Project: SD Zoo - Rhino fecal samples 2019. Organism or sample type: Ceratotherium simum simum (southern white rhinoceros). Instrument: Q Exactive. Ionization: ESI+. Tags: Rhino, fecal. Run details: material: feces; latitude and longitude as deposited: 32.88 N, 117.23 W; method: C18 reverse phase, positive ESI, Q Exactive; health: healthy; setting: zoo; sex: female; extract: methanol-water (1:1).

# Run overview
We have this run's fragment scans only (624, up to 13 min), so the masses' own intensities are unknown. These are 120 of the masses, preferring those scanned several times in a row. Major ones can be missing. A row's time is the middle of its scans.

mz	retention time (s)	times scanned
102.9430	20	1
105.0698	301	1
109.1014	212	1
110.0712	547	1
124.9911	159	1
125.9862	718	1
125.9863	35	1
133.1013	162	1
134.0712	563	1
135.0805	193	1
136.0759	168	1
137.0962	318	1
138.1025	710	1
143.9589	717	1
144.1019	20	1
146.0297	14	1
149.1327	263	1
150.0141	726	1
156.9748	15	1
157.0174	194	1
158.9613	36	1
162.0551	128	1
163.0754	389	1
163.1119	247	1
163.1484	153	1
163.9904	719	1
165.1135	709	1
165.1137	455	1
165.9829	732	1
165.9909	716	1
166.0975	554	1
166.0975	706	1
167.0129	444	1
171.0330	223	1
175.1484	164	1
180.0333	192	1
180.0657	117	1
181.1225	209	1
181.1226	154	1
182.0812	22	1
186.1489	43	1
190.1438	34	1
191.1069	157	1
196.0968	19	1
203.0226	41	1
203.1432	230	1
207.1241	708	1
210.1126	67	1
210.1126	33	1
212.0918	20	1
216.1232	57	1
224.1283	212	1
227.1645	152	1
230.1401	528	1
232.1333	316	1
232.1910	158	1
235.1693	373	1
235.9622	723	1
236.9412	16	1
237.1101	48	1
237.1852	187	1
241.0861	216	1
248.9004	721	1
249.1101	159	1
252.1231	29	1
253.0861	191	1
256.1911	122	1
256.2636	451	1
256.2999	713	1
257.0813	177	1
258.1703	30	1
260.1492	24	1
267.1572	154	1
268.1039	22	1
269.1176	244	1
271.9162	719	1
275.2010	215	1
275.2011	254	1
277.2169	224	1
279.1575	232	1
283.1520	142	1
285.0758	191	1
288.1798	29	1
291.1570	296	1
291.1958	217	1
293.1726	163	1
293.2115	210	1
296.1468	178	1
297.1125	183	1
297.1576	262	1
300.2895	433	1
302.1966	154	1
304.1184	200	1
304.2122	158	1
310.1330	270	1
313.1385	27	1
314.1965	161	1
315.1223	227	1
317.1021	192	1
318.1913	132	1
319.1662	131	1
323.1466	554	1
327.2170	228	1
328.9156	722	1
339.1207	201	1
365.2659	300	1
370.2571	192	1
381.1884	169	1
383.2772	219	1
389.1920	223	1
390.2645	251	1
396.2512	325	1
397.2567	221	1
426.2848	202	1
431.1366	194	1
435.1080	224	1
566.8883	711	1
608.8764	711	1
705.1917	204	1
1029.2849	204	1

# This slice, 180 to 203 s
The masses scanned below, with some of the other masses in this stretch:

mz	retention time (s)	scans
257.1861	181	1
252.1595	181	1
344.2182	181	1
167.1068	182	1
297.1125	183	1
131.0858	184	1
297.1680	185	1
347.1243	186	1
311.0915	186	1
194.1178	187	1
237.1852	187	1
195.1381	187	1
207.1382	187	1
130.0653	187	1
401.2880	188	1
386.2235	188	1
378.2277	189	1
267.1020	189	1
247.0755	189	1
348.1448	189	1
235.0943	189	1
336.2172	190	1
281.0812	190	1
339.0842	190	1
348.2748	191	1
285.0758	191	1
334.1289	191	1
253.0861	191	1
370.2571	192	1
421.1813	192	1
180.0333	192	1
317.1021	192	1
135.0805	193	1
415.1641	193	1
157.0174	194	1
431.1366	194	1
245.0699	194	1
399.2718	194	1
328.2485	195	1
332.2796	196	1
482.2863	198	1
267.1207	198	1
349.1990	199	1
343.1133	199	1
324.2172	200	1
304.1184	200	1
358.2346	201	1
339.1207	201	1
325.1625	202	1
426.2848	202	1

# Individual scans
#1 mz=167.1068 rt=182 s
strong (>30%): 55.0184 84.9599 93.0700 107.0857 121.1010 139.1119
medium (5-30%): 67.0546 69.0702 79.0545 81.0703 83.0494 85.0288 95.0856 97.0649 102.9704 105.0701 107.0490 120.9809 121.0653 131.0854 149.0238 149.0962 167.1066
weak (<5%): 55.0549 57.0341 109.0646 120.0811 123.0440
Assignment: Composition C10H15O2+; not identified further. Estimated probability 1.00.
Annotated peaks:
167.1066: C10H15O2+ precursor
149.0962: C10H13O+ (loss of H2O)
139.1119: C9H15O+ (loss of CO)
131.0854: C10H11+ (loss of 2 H2O)
123.0440: C7H7O2+ (loss of C3H8)
121.1010: C9H13+ (loss of CH2O2)
121.0653: C8H9O+ (loss of C2H6O)
109.0646: C7H9O+ (loss of C3H6O)
107.0857: C8H11+ (loss of C2H4O2)
107.0490: C7H7O+ (loss of C3H8O)
105.0701: C8H9+ (loss of C2H6O2)
97.0649: C6H9O+ (loss of C4H6O)
95.0856: C7H11+ (loss of C3H4O2)
93.0700: C7H9+ (loss of C3H6O2)
85.0288: C4H5O2+ (loss of C6H10)
83.0494: C5H7O+ (loss of C5H8O)
81.0703: C6H9+ (loss of C4H6O2)
79.0545: C6H7+ (loss of C4H8O2)
69.0702: C5H9+ (loss of C5H6O2)
67.0546: C5H7+ (loss of C5H8O2)
57.0341: C3H5O+ (loss of C7H10O)
55.0549: C4H7+ (loss of C6H8O2)
55.0184: C3H3O+ (loss of C7H12O)

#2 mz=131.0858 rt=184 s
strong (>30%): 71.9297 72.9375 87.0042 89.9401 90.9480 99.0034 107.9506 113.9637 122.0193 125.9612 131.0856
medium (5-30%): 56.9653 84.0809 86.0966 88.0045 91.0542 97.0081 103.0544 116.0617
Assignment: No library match. No formula scored well. Mass differences fit C2H4 to 103.0544. Low-mass fragments fit 103.0544 C8H7+, 91.0542 C7H7+. Often a marker: 91.0542 (benzyl or tropylium); isomers are possible.

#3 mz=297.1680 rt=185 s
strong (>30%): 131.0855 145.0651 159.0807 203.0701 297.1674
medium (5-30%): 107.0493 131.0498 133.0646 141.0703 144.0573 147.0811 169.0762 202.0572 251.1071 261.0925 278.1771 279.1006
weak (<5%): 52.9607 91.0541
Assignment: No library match. No formula scored well. Low-mass fragments fit 141.0703 C11H9+, 133.0646 C9H9O+, 131.0855 C10H11+, 107.0493 C7H7O+.

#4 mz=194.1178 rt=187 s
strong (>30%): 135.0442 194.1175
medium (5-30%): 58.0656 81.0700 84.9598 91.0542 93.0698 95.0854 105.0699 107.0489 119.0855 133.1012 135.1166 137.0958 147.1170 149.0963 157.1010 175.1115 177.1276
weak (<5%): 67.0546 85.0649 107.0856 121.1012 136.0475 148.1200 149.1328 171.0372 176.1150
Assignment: Ion C11H16NO2+, likely [M+H]+ of C11H15NO2; structure open. Estimated probability 0.84.
Annotated peaks:
194.1175: C11H16NO2+ precursor
149.0963: C10H13O+ (loss of CH3NO)
137.0958: C9H13O+ (loss of C2H3NO)
135.1166: C10H15+ (loss of CHNO2)
135.0442: C8H7O2+ (loss of C3H9N)
133.1012: C10H13+ (loss of CH3NO2)
121.1012: C9H13+ (loss of C2H3NO2)
119.0855: C9H11+ (loss of C2H5NO2)
107.0856: C8H11+ (loss of C3H5NO2)
107.0489: C7H7O+ (loss of C4H9NO)
105.0699: C8H9+ (loss of C3H7NO2)
95.0854: C7H11+ (loss of C4H5NO2)
93.0698: C7H9+ (loss of C4H7NO2)
91.0542: C7H7+ (loss of C4H9NO2)
85.0649: C5H9O+ (loss of C6H7NO)
81.0700: C6H9+ (loss of C5H7NO2)
67.0546: C5H7+ (loss of C6H9NO2)
58.0656: C3H8N+ (loss of C8H8O2)
Chance of each structure:
(4-carboxyphenyl)methyl-trimethylazanium, C[N+](C)(C)Cc1ccc(C(=O)O)cc1 as [M]+ 0.07
4-[(propan-2-ylamino)methyl]benzoic acid, CC(C)NCc1ccc(C(=O)O)cc1 as [M+H]+ 0.05
other 0.88

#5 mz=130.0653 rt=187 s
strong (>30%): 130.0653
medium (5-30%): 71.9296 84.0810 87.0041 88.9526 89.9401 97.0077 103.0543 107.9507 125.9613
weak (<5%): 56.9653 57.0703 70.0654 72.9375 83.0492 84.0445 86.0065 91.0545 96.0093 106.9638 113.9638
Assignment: Tentative composition C9H8N+.

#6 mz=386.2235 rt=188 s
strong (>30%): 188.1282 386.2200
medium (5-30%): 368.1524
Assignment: Tentative composition C25H28N3O+. A better scan would help confirm this.

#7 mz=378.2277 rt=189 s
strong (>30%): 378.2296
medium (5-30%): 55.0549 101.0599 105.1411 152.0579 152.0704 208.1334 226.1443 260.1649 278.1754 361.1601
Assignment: Ion C21H32NO5+, likely [M+H]+ of C21H31NO5; structure open. A better scan would help confirm this. Estimated probability 0.72.
Annotated peaks:
378.2296: C21H32NO5+ precursor
278.1754: C16H24NO3+ (loss of C5H8O2)
260.1649: C16H22NO2+ (loss of C5H10O3)
226.1443: C12H20NO3+ (loss of C9H12O2)
208.1334: C12H18NO2+ (loss of C9H14O3)
152.0704: C8H10NO2+
101.0599: C5H9O2+
55.0549: C4H7+

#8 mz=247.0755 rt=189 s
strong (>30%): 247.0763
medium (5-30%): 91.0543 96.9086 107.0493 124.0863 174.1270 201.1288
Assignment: Tentative composition C17H11O2+. Possibly formed in the source.

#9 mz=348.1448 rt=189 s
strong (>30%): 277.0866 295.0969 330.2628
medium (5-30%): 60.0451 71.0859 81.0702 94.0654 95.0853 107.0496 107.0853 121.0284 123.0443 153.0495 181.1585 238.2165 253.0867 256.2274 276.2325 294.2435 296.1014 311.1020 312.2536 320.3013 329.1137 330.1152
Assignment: Ion C18H22NO6+, likely [M+NH4]+ of C18H18O6; structure open. Estimated probability 0.83.
Annotated peaks:
295.0969: C18H15O4+ (loss of 2 H2O + NH3)
277.0866: C18H13O3+
253.0867: C16H13O3+
123.0443: C7H7O2+
121.0284: C7H5O2+
107.0853: C8H11+
107.0496: C7H7O+
95.0853: C7H11+
81.0702: C6H9+
71.0859: C5H11+
Chance of each structure for C18H18O6 [M+NH4]+:
O=C(O)CCc1ccc(O)c(-c2cc(CCC(=O)O)ccc2O)c1 0.11
other 0.89

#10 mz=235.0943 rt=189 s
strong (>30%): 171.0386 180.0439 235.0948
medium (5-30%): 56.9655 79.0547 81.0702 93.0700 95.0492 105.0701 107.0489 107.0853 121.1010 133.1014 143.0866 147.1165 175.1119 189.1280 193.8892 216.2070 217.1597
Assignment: Tentative composition C11H16NaO4+. Another ion of the same compound would help confirm this.

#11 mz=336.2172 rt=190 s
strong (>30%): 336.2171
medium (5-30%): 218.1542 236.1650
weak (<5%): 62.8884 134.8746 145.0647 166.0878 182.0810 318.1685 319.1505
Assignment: Tentative composition C19H30NO4+. Estimated probability 0.85.
Annotated peaks:
336.2171: C19H30NO4+ precursor
236.1650: C14H22NO2+ (loss of C5H8O2)
218.1542: C14H20NO+ (loss of C5H10O3)
182.0810: C9H12NO3+ (loss of C10H18O)
145.0647: C10H9O+ (loss of C9H21NO3)
Chance of each structure for C19H29NO4 [M+H]+:
CC(C)(C)OC(=O)NC(CC(=O)O)Cc1ccc(C(C)(C)C)cc1 0.20
CC(C)(C)OC(=O)N(CCCC(=O)O)C1=C2CCC3CC(C1)CC23 0.07
COc1cc(C(O)C2CCCCN2C(=O)OC(C)(C)C)ccc1C 0.03
other 0.70

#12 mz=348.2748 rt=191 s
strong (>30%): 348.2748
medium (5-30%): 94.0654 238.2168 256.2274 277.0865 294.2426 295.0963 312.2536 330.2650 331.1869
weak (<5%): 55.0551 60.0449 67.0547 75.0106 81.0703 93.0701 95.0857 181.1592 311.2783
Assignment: Ion C18H38NO5+, likely [M+H]+ of C18H37NO5; structure open. Estimated probability 0.96.
Annotated peaks:
348.2748: C18H38NO5+ precursor
330.2650: C18H36NO4+ (loss of H2O)
312.2536: C18H34NO3+ (loss of 2 H2O)
294.2426: C18H32NO2+ (loss of 3 H2O)
256.2274: C15H30NO2+ (loss of C3H8O3)
238.2168: C15H28NO+
181.1592: C12H21O+
95.0857: C7H11+
94.0654: C6H8N+
93.0701: C7H9+
81.0703: C6H9+
67.0547: C5H7+
60.0449: C2H6NO+
55.0551: C4H7+
Chance of each structure for C18H37NO5 [M+H]+:
OCCCCCCCCCCCCC(O)C1NC(CO)C(O)C1O 0.18
Broussonetine M, OCCCC(O)CCCCCCCCCC1NC(CO)C(O)C1O 0.13
OCCCCC(O)CCCCCCCCC1NC(CO)C(O)C1O 0.08
other 0.61

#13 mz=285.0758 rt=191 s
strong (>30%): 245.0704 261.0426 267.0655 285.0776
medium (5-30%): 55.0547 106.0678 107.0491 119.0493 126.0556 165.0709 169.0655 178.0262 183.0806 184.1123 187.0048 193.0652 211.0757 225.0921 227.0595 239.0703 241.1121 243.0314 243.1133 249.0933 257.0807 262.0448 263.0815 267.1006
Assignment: Composition C16H13O5+; not identified further. A better scan would help confirm this.

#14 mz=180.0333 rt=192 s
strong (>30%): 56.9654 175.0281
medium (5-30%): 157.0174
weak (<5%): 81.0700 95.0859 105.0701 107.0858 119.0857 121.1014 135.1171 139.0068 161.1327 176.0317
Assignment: Likely calcium adduct ion: CaC7H10NO2+. Estimated probability 0.60.

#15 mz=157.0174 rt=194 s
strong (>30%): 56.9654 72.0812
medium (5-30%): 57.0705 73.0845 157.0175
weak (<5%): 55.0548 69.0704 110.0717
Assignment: Likely inorganic or metal-containing ion. A better scan would help confirm this. Estimated probability 0.78.

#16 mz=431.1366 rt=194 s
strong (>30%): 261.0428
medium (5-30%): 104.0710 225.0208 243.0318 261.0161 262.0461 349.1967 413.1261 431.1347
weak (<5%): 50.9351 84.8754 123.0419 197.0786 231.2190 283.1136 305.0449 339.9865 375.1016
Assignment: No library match. Formula candidates: C18H24N4NaO5S+, score 0.08. Mass differences fit H2O to 413.1261. Low-mass fragments fit 104.0710 C4H10NO2+.

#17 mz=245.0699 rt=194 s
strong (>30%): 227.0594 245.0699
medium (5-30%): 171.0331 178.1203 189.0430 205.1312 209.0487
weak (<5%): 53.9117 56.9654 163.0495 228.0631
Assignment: Likely metal adduct ion. Estimated probability 0.92.

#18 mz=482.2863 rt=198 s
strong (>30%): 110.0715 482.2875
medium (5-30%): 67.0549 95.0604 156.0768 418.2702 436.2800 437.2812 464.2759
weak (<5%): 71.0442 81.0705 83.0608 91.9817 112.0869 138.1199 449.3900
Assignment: Ion C24H40N3O7+, likely [M+H]+ of C24H39N3O7; structure open. Estimated probability 0.87. Likely class: Carboxylic acids and derivatives.
Annotated peaks:
482.2875: C24H40N3O7+ precursor
464.2759: C24H38N3O6+ (loss of H2O)
436.2800: C23H38N3O5+ (loss of CH2O2)
418.2702: C23H36N3O4+ (loss of CH2O2 + H2O)
156.0768: C6H10N3O2+
112.0869: C5H10N3+
110.0715: C5H8N3+
95.0604: C5H7N2+
83.0608: C4H7N2+
81.0705: C6H9+
67.0549: C5H7+

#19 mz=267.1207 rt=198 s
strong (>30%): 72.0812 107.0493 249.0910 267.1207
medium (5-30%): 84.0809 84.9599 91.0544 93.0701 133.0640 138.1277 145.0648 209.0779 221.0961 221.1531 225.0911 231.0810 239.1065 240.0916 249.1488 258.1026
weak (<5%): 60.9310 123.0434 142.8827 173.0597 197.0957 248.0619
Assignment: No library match. No formula scored well. Low-mass fragments fit 93.0701 C7H9+, 91.0544 C7H7+, 84.0809 C5H10N+, 72.0812 C4H10N+. Often a marker: 84.0809 (lysine or pipecolate immonium); isomers are possible.

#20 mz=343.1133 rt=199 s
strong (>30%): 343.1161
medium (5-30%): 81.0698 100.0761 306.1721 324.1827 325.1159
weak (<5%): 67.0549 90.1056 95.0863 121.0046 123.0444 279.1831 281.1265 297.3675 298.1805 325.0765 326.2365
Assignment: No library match. No formula scored well. Low-mass fragments fit 123.0444 C7H7O2+, 100.0761 C5H10NO+, 81.0698 C6H9+.

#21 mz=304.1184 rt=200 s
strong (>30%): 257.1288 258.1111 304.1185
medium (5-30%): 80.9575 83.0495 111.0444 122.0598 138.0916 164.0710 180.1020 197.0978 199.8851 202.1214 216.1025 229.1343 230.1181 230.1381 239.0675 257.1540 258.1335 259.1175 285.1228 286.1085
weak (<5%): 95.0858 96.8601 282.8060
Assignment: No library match. No formula scored well. Mass differences fit H2O to 286.1085, C2H2O3 to 230.1181. Low-mass fragments fit 138.0916 C8H12NO+, 122.0598 C7H8NO+, 111.0444 C6H7O2+, 83.0495 C5H7O+.

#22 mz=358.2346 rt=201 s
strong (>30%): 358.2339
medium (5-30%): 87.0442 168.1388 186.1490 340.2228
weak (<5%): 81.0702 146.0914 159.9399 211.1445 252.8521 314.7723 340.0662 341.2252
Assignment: Tentative composition C17H32N3O5+. A better scan would help confirm this. Estimated probability 0.79.
Annotated peaks:
358.2339: C17H32N3O5+ precursor
340.2228: C17H30N3O4+ (loss of H2O)
211.1445: C11H19N2O2+ (loss of C6H13NO3)
186.1490: C10H20NO2+ (loss of C7H12N2O3)
168.1388: C10H18NO+ (loss of C7H14N2O4)
87.0442: C4H7O2+
81.0702: C6H9+

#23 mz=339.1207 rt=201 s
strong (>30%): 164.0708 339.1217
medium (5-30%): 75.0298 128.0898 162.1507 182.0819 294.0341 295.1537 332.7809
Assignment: Tentative composition C18H20NaO5+. A better scan would help confirm this.

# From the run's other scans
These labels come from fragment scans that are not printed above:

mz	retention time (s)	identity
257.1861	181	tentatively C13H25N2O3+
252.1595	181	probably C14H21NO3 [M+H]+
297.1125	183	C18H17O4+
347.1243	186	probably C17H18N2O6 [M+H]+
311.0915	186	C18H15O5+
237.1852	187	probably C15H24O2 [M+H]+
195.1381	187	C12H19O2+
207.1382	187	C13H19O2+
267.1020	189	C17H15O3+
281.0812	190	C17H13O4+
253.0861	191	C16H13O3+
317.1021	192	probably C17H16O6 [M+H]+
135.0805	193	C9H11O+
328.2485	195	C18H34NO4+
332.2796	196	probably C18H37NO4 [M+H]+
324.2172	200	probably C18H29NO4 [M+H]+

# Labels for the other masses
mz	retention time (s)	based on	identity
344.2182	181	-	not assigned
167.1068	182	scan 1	C10H15O2+
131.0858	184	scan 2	not assigned
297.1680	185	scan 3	not assigned
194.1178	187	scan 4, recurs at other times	probably C11H15NO2 [M+H]+ (perhaps background, or a peak's tail)
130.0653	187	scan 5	tentatively C9H8N+
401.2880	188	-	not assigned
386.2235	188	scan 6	tentatively C25H28N3O+
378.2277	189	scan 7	probably C21H31NO5 [M+H]+
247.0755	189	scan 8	tentatively C17H11O2+
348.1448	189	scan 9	probably C18H18O6 [M+NH4]+
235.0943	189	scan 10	tentatively C11H16NaO4+
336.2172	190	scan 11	tentatively C19H30NO4+
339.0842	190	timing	probably [M+Na]+ of the molecule that gives 317.1021 (C17H16O6)
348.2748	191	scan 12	probably C18H37NO5 [M+H]+
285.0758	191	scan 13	probably C16H13O5+
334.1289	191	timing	probably [M+NH4]+ of the molecule that gives 317.1021 (C17H16O6)
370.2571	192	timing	probably [M+Na]+ of the molecule that gives 348.2748 (C18H37NO5)
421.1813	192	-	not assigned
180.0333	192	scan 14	probably a calcium adduct ion
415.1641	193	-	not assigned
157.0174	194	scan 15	probably an inorganic or metal-containing ion
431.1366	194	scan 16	not assigned
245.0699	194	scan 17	probably a metal adduct ion
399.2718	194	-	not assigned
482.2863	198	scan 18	probably C24H39N3O7 [M+H]+
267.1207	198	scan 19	not assigned
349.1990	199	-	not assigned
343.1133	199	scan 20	not assigned
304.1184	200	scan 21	not assigned
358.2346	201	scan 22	tentatively C17H32N3O5+
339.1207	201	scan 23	tentatively C18H20NaO5+
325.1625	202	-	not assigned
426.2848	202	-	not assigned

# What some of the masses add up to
- At 191 s, 2 masses probably come from one molecule, C18H37NO5: 348.2748 [M+H]+ and 370.2571 [M+Na]+.
- At 192 s, 3 masses probably come from one molecule, C17H16O6: 317.1021 [M+H]+, 339.0842 [M+Na]+ and 334.1289 [M+NH4]+.